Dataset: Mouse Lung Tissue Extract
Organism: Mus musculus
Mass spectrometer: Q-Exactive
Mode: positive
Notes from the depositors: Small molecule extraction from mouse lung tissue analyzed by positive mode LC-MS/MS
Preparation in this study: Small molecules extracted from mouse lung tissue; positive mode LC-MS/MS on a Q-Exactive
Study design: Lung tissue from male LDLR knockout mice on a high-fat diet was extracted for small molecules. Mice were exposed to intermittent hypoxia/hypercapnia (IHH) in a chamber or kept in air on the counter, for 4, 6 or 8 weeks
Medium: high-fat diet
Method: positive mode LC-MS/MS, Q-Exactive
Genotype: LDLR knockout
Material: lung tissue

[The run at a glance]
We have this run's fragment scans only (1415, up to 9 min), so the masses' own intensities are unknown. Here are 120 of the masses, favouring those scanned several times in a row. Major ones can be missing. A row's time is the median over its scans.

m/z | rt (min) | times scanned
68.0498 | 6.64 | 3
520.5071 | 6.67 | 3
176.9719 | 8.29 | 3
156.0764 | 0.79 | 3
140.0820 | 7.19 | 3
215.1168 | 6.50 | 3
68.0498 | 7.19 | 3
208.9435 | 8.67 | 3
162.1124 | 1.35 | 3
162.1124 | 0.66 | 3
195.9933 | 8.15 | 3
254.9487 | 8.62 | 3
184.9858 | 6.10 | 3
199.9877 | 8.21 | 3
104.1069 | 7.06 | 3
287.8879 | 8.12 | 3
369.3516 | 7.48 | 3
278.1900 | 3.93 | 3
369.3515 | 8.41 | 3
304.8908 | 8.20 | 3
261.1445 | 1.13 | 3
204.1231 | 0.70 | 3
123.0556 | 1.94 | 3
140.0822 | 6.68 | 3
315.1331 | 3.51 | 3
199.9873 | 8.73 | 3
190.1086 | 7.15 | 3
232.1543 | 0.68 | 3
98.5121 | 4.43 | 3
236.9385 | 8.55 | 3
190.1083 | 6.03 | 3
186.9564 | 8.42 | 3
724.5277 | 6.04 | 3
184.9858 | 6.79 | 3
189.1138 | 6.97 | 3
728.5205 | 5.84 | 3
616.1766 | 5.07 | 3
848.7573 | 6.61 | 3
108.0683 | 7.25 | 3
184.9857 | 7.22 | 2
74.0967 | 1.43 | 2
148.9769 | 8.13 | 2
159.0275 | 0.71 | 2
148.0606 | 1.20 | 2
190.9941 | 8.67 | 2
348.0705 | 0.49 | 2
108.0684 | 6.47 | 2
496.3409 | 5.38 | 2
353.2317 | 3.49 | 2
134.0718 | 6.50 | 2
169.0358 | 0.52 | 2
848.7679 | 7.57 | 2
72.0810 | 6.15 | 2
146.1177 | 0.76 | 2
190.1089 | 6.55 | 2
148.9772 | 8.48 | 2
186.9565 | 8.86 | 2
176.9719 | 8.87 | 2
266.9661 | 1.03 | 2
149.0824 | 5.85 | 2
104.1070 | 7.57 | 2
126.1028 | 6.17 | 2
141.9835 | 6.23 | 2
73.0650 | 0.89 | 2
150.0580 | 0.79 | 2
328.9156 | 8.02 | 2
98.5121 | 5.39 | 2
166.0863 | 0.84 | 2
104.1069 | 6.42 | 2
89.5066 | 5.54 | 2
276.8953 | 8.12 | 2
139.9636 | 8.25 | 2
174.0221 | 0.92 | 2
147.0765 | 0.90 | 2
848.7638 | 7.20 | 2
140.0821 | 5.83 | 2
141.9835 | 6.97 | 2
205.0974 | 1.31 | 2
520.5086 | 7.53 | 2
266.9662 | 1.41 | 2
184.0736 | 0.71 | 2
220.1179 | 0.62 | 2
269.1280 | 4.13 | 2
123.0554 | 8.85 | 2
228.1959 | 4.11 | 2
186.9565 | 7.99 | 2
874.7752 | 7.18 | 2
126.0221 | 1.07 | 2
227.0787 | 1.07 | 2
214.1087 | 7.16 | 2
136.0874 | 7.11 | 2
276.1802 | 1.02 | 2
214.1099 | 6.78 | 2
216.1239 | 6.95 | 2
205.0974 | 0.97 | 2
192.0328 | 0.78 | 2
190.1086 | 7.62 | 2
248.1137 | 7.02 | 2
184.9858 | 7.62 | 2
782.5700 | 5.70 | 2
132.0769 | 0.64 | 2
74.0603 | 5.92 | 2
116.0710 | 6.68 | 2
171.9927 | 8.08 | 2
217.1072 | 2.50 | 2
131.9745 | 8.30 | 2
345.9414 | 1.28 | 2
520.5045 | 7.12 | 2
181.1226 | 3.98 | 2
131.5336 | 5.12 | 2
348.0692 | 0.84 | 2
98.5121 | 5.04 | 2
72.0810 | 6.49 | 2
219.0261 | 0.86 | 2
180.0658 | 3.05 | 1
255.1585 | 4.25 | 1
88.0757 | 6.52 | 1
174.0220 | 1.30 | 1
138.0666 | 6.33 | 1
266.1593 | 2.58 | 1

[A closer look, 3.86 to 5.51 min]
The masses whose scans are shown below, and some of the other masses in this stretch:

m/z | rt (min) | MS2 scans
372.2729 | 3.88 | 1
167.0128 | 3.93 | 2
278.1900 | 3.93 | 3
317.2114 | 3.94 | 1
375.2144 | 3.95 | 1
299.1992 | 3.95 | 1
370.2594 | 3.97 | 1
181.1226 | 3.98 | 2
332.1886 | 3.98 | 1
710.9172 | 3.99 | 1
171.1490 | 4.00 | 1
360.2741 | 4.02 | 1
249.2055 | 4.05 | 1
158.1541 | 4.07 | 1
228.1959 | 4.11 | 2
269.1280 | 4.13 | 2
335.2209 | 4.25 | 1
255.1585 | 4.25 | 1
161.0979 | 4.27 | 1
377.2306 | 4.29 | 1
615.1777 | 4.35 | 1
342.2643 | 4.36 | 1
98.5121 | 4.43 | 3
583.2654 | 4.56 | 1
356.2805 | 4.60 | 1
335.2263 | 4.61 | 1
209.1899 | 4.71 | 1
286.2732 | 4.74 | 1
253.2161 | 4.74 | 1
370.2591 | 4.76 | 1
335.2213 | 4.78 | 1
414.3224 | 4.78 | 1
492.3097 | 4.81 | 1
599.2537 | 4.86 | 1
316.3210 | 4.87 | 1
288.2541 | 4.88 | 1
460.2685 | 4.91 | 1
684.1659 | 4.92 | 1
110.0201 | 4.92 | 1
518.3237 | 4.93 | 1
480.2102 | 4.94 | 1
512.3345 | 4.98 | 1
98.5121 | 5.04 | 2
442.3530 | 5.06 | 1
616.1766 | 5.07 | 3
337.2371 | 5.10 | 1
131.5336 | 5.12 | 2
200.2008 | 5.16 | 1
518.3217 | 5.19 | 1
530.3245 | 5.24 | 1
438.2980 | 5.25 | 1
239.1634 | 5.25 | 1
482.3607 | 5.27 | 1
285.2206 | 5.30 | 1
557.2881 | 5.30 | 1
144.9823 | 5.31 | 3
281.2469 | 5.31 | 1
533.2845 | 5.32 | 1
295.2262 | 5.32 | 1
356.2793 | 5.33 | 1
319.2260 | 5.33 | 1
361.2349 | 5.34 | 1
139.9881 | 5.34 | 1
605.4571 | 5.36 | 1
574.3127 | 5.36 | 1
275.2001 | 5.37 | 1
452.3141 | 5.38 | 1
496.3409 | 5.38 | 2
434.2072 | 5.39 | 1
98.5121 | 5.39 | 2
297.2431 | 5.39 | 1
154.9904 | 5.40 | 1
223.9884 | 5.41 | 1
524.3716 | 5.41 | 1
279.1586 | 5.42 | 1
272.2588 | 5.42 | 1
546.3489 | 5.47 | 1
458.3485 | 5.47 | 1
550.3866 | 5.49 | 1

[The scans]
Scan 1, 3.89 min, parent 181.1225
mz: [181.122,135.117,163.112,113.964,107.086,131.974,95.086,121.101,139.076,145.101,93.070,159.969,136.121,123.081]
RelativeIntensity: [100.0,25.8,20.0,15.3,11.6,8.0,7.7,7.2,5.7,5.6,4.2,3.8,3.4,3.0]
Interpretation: [M+H]+ of C11H16O2, probably Dihydroactinidiolide, CC1(C)CCCC2(C)OC(=O)C=C12. Class: Benzofurans.
Possible structures for C11H16O2 [M+H]+ (probability): 81% Dihydroactinidiolide, CC1(C)CCCC2(C)OC(=O)C=C12; 19% not listed
Peak formulas, by exact mass: 181.122 C11H17O2+ (precursor); 163.112 C11H15O+; 145.101 C11H13+; 139.076 C8H11O2+; 135.117 C10H15+; 123.081 C8H11O+; 121.101 C9H13+; 107.086 C8H11+; 95.086 C7H11+; 93.070 C7H9+

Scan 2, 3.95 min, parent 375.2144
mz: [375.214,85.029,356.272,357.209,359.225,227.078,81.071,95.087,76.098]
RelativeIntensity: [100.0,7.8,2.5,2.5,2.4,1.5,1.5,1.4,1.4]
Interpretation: Tentatively Prostaglandin H2, CCCCCC(O)C=CC1C2CC(OO2)C1CC=CCCCC(=O)O or a related isomer (C20H32O5, [M+Na]+).

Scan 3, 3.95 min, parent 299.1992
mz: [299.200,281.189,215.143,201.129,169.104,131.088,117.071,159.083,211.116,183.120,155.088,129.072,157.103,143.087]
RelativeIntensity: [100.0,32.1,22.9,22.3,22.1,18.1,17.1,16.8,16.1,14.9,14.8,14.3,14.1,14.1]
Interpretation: Composition C20H27O2+; not identified further. This scan alone may not settle the call.

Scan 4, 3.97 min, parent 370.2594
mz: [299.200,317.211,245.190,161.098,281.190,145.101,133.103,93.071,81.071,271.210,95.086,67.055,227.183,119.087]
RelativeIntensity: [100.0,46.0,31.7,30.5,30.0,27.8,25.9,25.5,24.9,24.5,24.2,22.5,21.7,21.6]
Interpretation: Comes out with scan 2, and the two masses fit one molecule, C20H32O5, as [M+Na]+ there and [M+NH4]+ here. From this scan alone: Likely Prostaglandin E2, CCCCCC(O)C=CC1C(O)CC(=O)C1CC=CCCCC(=O)O or a close isomer (C20H32O5, [M+NH4]+).
Possible structures for C20H32O5 [M+NH4]+ (probability): 48% Prostaglandin E2, CCCCCC(O)C=CC1C(O)CC(=O)C1CC=CCCCC(=O)O; 9% CCCCCC=CCC1C(=O)CC(O)C1C=CC(O)CCCC(=O)O; 43% not listed
Peak formulas, by exact mass: 317.211 C20H29O3+; 299.200 C20H27O2+; 281.190 C20H25O+; 245.190 C17H25O+; 145.101 C11H13+; 95.086 C7H11+; 93.071 C7H9+; 81.071 C6H9+; 67.055 C5H7+

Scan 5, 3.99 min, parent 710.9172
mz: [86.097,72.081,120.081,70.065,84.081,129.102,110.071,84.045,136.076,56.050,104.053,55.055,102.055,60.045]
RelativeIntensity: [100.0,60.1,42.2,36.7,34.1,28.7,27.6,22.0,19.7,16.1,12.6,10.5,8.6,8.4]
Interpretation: By mass alone: 120.081 C8H10N+, 102.055 C4H8NO2+, 86.097 C5H12N+, 84.081 C5H10N+, 84.045 C4H6NO+, 72.081 C4H10N+, 70.065 C4H8N+, 60.045 C2H6NO+, 56.050 C3H6N+, 55.055 C4H7+. Commonly read as 120.081 (phenylalanine immonium), 86.097 (leucine or isoleucine immonium), 84.081 (lysine or pipecolate immonium), though other structures fit.

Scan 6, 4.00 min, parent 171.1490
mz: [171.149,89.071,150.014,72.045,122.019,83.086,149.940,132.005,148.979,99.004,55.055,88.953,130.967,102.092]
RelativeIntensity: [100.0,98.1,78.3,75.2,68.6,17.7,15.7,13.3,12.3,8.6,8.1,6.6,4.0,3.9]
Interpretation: [M+H]+ of C9H18N2O; best candidate, uncertain: 3-Cyclohexyl-1,1-dimethylurea, CN(C)C(=O)NC1CCCCC1. This scan alone may not settle the call.
Possible structures for C9H18N2O [M+H]+ (probability): 58% 3-Cyclohexyl-1,1-dimethylurea, CN(C)C(=O)NC1CCCCC1; 42% not listed
Peak formulas, by exact mass: 171.149 C9H19N2O+ (precursor); 89.071 C3H9N2O+; 83.086 C6H11+; 72.045 C3H6NO+; 55.055 C4H7+

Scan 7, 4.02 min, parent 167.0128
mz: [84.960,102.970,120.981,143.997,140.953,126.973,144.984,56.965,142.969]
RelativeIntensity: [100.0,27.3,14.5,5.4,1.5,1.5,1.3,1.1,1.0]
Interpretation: Reads as inorganic or metal-containing ion.

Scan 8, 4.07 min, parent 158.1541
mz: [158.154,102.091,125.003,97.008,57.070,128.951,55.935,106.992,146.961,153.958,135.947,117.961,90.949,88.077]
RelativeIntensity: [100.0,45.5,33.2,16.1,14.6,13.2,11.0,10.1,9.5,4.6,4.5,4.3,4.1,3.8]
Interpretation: C9H20NO+; most likely C9H19NO as [M+H]+. No structure assigned.

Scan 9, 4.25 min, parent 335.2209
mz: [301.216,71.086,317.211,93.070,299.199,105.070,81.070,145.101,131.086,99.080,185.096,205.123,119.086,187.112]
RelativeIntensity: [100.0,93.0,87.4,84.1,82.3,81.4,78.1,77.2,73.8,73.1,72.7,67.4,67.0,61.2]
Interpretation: Composition C20H31O4+; not identified further.
Peak formulas, by exact mass: 317.211 C20H29O3+; 299.199 C20H27O2+; 205.123 C13H17O2+; 187.112 C13H15O+; 145.101 C11H13+; 131.086 C10H11+; 119.086 C9H11+; 105.070 C8H9+; 99.080 C6H11O+; 93.070 C7H9+; 81.070 C6H9+; 71.086 C5H11+

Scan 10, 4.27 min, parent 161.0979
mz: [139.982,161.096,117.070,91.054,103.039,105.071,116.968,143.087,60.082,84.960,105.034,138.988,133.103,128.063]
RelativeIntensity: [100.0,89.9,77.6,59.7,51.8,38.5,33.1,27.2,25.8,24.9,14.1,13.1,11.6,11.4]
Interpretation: Mass differences fit H2O to 143.087, CO to 133.103, C4H8 to 105.034. By mass alone: 117.070 C9H9+, 105.071 C8H9+, 91.054 C7H7+. Commonly read as 91.054 (benzyl or tropylium), though other structures fit.

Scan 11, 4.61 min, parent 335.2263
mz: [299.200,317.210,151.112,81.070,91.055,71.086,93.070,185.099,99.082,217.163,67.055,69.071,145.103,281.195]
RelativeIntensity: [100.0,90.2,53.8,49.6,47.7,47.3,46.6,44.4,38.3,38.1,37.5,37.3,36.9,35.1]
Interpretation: Mass differences fit 3 H2O to 281.195. By mass alone: 99.082 C6H11O+, 93.070 C7H9+, 91.055 C7H7+, 81.070 C6H9+, 71.086 C5H11+, 69.071 C5H9+, 67.055 C5H7+. Commonly read as 91.055 (benzyl or tropylium), though other structures fit.

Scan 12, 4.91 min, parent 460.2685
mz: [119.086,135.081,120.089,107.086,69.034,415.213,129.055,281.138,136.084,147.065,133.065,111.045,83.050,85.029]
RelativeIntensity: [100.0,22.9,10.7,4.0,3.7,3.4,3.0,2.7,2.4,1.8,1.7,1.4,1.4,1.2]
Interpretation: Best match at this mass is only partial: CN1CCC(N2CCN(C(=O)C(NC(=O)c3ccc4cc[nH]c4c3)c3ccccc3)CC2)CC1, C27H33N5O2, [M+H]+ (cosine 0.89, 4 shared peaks). By mass alone: 119.086 C9H11+.

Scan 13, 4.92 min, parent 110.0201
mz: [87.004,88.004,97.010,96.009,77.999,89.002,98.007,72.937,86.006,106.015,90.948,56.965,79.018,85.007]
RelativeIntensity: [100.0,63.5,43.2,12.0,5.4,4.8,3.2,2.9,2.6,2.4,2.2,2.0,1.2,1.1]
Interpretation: Reads as inorganic or metal-containing ion. This scan alone may not settle the call.

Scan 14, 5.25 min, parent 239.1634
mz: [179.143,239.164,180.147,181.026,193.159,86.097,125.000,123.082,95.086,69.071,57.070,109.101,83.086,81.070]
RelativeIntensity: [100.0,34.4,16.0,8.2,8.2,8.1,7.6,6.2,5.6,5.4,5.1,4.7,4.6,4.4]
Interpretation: Tentatively 3,4-Dimethyl-5-pentyl-2-furanpropanoic acid, CCCCCc1oc(CCC(=O)O)c(C)c1C or a related isomer (C14H22O3, [M+H]+).
Possible structures for C14H22O3 [M+H]+ (probability): 42% 3,4-Dimethyl-5-pentyl-2-furanpropanoic acid, CCCCCc1oc(CCC(=O)O)c(C)c1C; 58% not listed
Peak formulas, by exact mass: 239.164 C14H23O3+ (precursor); 193.159 C13H21O+; 179.143 C12H19O+; 109.101 C8H13+; 95.086 C7H11+; 83.086 C6H11+; 81.070 C6H9+; 69.071 C5H9+; 57.070 C4H9+

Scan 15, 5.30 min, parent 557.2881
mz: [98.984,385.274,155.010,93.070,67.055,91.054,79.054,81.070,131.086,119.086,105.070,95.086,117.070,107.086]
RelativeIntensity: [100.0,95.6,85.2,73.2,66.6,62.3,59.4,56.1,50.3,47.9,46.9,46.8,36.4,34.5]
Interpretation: Tentatively the lipid LPG 22:6 (C28H45O9P, [M+H]+).
Peak formulas, by exact mass: 155.010 C3H8O5P+; 131.086 C10H11+; 119.086 C9H11+; 117.070 C9H9+; 107.086 C8H11+; 105.070 C8H9+; 98.984 H4O4P+; 95.086 C7H11+; 93.070 C7H9+; 91.054 C7H7+; 81.070 C6H9+; 79.054 C6H7+; 67.055 C5H7+

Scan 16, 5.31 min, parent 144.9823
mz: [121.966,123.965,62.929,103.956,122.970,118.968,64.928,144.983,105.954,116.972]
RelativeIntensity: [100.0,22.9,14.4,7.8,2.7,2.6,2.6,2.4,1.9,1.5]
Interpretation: Reads as inorganic or metal-containing ion.

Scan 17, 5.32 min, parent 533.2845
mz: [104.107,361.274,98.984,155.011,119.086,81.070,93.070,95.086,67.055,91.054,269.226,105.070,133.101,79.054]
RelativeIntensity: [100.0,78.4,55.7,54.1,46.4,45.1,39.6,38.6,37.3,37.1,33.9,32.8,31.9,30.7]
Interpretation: By mass alone: 133.101 C10H13+, 119.086 C9H11+, 105.070 C8H9+, 104.107 C5H14NO+, 95.086 C7H11+, 93.070 C7H9+, 91.054 C7H7+, 81.070 C6H9+, 79.054 C6H7+, 67.055 C5H7+. Commonly read as 104.107 (choline), 91.054 (benzyl or tropylium), though other structures fit.

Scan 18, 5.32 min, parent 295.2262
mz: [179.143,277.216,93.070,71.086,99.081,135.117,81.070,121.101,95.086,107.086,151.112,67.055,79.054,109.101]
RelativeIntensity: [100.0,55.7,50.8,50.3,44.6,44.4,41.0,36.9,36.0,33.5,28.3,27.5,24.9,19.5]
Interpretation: Tentatively the lipid FA 18:3;O (C18H30O3, [M+H]+).
Peak formulas, by exact mass: 277.216 C18H29O2+; 179.143 C12H19O+; 151.112 C10H15O+; 135.117 C10H15+; 121.101 C9H13+; 109.101 C8H13+; 107.086 C8H11+; 99.081 C6H11O+; 95.086 C7H11+; 93.070 C7H9+; 81.070 C6H9+; 79.054 C6H7+; 71.086 C5H11+; 67.055 C5H7+

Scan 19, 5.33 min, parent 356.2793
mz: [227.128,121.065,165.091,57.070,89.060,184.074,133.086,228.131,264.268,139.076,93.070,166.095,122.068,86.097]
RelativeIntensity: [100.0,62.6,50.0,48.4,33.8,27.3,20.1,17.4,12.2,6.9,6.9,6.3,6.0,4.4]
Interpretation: [M+NH4]+ of C20H34O4, probably CC(C)(C)CC(C)(C)c1ccc(OCCOCCOCCO)cc1. Class: Benzene and substituted derivatives.
Possible structures for C20H34O4 [M+NH4]+ (probability): 71% CC(C)(C)CC(C)(C)c1ccc(OCCOCCOCCO)cc1; 29% not listed
Peak formulas, by exact mass: 264.268 C18H34N+; 227.128 C12H19O4+ (piece *c1ccc(OCCOCCOCCO)cc1); 165.091 C10H13O2+; 139.076 C8H11O2+; 121.065 C8H9O+; 93.070 C7H9+; 57.070 C4H9+ (piece *C(C)(C)C)

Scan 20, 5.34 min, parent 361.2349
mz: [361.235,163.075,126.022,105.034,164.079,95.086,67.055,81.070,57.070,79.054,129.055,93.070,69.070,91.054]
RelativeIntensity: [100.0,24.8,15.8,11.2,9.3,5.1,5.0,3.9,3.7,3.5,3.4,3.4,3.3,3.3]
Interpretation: Appears at about the same time as scan 19, and the two masses fit one molecule, C20H34O4, as [M+NH4]+ there and [M+Na]+ here. That would make the ion C20H34NaO4+.
Peak formulas, by exact mass: 361.235 C20H34NaO4+ (precursor); 163.075 C10H11O2+; 129.055 C6H9O3+; 105.034 C7H5O+; 95.086 C7H11+; 93.070 C7H9+; 91.054 C7H7+; 81.070 C6H9+; 79.054 C6H7+; 69.070 C5H9+; 67.055 C5H7+; 57.070 C4H9+

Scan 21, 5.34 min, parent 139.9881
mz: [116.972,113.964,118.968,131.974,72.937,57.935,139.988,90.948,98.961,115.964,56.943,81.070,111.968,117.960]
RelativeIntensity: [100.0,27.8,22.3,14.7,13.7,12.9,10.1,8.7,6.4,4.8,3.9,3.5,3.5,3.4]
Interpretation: Reads as inorganic or metal-containing ion.

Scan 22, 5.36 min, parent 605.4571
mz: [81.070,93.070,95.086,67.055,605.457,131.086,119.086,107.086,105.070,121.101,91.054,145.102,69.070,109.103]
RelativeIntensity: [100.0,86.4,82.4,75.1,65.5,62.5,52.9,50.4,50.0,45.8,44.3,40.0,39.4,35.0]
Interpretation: Best ion formula, uncertain: C40H61O4+.
Peak formulas, by exact mass: 605.457 C40H61O4+ (precursor); 145.102 C11H13+; 131.086 C10H11+; 121.101 C9H13+; 119.086 C9H11+; 107.086 C8H11+; 105.070 C8H9+; 95.086 C7H11+; 93.070 C7H9+; 91.054 C7H7+; 81.070 C6H9+; 69.070 C5H9+; 67.055 C5H7+

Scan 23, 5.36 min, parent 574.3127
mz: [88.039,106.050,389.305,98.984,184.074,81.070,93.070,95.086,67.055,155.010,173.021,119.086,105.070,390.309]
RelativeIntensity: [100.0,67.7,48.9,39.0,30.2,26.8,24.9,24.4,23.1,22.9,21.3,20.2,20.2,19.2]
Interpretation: Tentatively the lipid LPS 22:4 (C28H48NO9P, [M+H]+).
Peak formulas, by exact mass: 389.305 C25H41O3+; 184.074 C5H15NO4P+; 173.021 C3H10O6P+; 155.010 C3H8O5P+; 119.086 C9H11+; 106.050 C3H8NO3+; 105.070 C8H9+; 98.984 H4O4P+; 95.086 C7H11+; 93.070 C7H9+; 88.039 C3H6NO2+; 81.070 C6H9+; 67.055 C5H7+

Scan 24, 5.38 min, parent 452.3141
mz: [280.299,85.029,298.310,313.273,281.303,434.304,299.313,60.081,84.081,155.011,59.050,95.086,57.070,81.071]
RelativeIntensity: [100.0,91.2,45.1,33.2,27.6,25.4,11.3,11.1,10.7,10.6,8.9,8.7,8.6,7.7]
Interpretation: Tentatively the lipid LPE O-17:1 (C22H46NO6P, [M+H]+).
Peak formulas, by exact mass: 434.304 C22H45NO5P+; 313.273 C19H37O3+; 298.310 C19H40NO+; 280.299 C19H38N+; 155.011 C3H8O5P+; 95.086 C7H11+; 85.029 C4H5O2+; 84.081 C5H10N+; 81.071 C6H9+; 60.081 C3H10N+; 59.050 C3H7O+; 57.070 C4H9+

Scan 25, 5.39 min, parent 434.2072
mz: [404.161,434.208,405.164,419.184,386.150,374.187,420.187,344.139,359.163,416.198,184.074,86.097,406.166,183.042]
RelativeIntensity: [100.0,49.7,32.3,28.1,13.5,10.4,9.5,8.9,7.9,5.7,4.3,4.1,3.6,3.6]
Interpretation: C25H28N3O4+; most likely C25H27N3O4 as [M+H]+. No structure assigned. This scan alone may not settle the call.
Peak formulas, by exact mass: 434.208 C25H28N3O4+ (precursor); 419.184 C24H25N3O4+•; 416.198 C25H26N3O3+; 404.161 C23H22N3O4+; 386.150 C23H20N3O3+; 374.187 C23H24N3O2+; 344.139 C21H18N3O2+; 86.097 C5H12N+

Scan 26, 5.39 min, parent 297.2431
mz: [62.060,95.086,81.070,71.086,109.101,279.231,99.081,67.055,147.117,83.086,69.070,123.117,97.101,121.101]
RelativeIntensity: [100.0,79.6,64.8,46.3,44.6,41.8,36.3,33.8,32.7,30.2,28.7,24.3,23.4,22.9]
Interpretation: Composition C18H33O3+; not identified further.
Peak formulas, by exact mass: 279.231 C18H31O2+; 147.117 C11H15+; 123.117 C9H15+; 121.101 C9H13+; 109.101 C8H13+; 99.081 C6H11O+; 97.101 C7H13+; 95.086 C7H11+; 83.086 C6H11+; 81.070 C6H9+; 71.086 C5H11+; 69.070 C5H9+; 67.055 C5H7+

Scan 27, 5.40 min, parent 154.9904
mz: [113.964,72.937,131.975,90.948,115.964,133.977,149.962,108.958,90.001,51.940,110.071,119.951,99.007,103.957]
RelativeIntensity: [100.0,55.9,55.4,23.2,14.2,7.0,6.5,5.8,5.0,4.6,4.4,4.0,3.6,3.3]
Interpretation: Reads as inorganic or metal-containing ion.

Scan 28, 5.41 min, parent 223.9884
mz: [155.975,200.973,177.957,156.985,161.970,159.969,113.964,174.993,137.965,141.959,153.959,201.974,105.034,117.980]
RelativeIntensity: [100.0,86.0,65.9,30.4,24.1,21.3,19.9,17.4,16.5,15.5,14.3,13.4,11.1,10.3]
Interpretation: Reads as inorganic or metal-containing ion.

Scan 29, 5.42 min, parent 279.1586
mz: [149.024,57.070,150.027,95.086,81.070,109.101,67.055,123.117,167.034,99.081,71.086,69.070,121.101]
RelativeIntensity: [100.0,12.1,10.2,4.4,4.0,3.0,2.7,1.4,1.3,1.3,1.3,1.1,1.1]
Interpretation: Tentatively Dibutyl phthalate, CCCCOC(=O)c1ccccc1C(=O)OCCCC or a related isomer (C16H22O4, [M+H]+).
Peak formulas, by exact mass: 149.024 C8H5O3+; 95.086 C7H11+; 81.070 C6H9+; 57.070 C4H9+

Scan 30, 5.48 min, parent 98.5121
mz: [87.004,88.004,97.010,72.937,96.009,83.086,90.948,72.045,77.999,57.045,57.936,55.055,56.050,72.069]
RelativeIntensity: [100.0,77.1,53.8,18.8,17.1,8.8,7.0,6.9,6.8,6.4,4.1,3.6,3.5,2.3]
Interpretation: No confident match or formula.

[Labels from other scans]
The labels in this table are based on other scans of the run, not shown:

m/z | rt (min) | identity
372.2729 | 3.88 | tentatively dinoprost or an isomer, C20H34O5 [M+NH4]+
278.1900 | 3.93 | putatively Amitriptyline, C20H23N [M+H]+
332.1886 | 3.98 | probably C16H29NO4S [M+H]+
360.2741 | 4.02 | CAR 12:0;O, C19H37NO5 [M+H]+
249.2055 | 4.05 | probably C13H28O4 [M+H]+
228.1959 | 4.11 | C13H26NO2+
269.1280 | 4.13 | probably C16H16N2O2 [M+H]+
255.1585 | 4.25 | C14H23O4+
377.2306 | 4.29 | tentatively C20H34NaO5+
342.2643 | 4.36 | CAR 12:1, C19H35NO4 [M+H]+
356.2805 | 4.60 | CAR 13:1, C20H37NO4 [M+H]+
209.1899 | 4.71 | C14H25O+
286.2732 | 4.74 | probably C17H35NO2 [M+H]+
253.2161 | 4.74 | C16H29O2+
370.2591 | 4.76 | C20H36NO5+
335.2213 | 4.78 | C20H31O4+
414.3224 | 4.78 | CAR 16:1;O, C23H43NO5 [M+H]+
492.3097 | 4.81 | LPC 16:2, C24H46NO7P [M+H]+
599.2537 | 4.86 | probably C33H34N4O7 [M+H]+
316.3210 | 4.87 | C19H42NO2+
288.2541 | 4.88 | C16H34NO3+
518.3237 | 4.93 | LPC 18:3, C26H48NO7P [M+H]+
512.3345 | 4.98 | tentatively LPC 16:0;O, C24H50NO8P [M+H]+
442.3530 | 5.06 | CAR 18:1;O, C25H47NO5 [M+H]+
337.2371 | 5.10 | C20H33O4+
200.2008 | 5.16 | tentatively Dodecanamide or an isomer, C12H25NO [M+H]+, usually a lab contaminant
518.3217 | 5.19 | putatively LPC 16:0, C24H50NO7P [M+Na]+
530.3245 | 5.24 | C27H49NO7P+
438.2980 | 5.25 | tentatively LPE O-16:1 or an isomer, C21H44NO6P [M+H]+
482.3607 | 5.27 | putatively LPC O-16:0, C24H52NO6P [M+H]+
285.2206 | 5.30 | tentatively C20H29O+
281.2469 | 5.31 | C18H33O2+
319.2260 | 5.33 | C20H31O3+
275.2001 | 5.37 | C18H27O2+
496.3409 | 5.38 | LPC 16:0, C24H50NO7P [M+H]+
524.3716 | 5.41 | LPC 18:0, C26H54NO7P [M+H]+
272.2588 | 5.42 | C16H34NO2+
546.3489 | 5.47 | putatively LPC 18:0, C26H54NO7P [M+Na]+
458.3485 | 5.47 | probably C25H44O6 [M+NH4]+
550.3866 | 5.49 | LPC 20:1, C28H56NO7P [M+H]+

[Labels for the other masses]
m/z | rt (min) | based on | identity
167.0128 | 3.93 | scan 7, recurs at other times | probably an inorganic or metal-containing ion (perhaps background, or a peak's tail)
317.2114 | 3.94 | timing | probably [M+H-2H2O]+ of the molecule that gives 370.2594 (likely Prostaglandin E2 or an isomer)
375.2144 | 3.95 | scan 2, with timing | tentatively Prostaglandin H2 or an isomer, C20H32O5 [M+Na]+, though it may just be [M+Na]+ of the molecule that gives 370.2594 (likely Prostaglandin E2 or an isomer)
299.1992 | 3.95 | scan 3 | probably C20H27O2+
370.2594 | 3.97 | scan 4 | likely Prostaglandin E2 or an isomer, C20H32O5 [M+NH4]+
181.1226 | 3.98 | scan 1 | likely Dihydroactinidiolide, C11H16O2 [M+H]+
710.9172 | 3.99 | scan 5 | not assigned
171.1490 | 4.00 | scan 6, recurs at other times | tentatively 3-Cyclohexyl-1,1-dimethylurea, C9H18N2O [M+H]+ (perhaps background, or a peak's tail)
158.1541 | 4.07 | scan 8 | probably C9H19NO [M+H]+
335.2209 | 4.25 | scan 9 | C20H31O4+
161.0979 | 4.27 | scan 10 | not assigned
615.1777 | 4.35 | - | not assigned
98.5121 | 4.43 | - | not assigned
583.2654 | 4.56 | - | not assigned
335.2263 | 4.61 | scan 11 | not assigned
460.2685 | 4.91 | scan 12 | not assigned
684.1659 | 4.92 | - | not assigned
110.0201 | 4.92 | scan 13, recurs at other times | probably an inorganic or metal-containing ion (perhaps background, or a peak's tail)
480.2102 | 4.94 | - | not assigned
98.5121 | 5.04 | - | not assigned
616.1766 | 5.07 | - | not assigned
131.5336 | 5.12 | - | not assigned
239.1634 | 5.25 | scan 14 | tentatively 3,4-Dimethyl-5-pentyl-2-furanpropanoic acid or an isomer, C14H22O3 [M+H]+
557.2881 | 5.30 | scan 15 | tentatively LPG 22:6, C28H45O9P [M+H]+
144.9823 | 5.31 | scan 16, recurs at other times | probably an inorganic or metal-containing ion (perhaps background, or a peak's tail)
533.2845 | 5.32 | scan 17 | not assigned
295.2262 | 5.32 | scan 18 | tentatively FA 18:3;O, C18H30O3 [M+H]+
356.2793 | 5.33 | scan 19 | likely CC(C)(C)CC(C)(C)c1ccc(OCCOCCOCCO)cc1, C20H34O4 [M+NH4]+, usually a lab contaminant
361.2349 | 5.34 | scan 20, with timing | probably [M+Na]+ of the molecule that gives 356.2793 (likely CC(C)(C)CC(C)(C)c1ccc(OCCOCCOCCO)cc1), usually a lab contaminant
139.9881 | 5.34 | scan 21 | probably an inorganic or metal-containing ion
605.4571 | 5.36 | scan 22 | tentatively C40H61O4+
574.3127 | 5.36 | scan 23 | tentatively LPS 22:4, C28H48NO9P [M+H]+
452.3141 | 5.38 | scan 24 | tentatively LPE O-17:1, C22H46NO6P [M+H]+
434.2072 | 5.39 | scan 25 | probably C25H27N3O4 [M+H]+
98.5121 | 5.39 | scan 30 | not assigned
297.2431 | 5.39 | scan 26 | C18H33O3+
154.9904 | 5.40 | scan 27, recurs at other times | probably an inorganic or metal-containing ion (perhaps background, or a peak's tail)
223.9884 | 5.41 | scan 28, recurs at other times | probably an inorganic or metal-containing ion (perhaps background, or a peak's tail)
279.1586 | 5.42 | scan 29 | tentatively Dibutyl phthalate or an isomer, C16H22O4 [M+H]+, usually a lab contaminant

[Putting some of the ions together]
- At 3.97 min, 2 masses probably come from one molecule, likely Prostaglandin E2 or an isomer (C20H32O5): 370.2594 [M+NH4]+ and 317.2114 [M+H-2H2O]+.
- At 5.33 min, 2 masses probably come from one molecule, likely CC(C)(C)CC(C)(C)c1ccc(OCCOCCOCCO)cc1 (C20H34O4), usually a lab contaminant: 356.2793 [M+NH4]+ and 361.2349 [M+Na]+.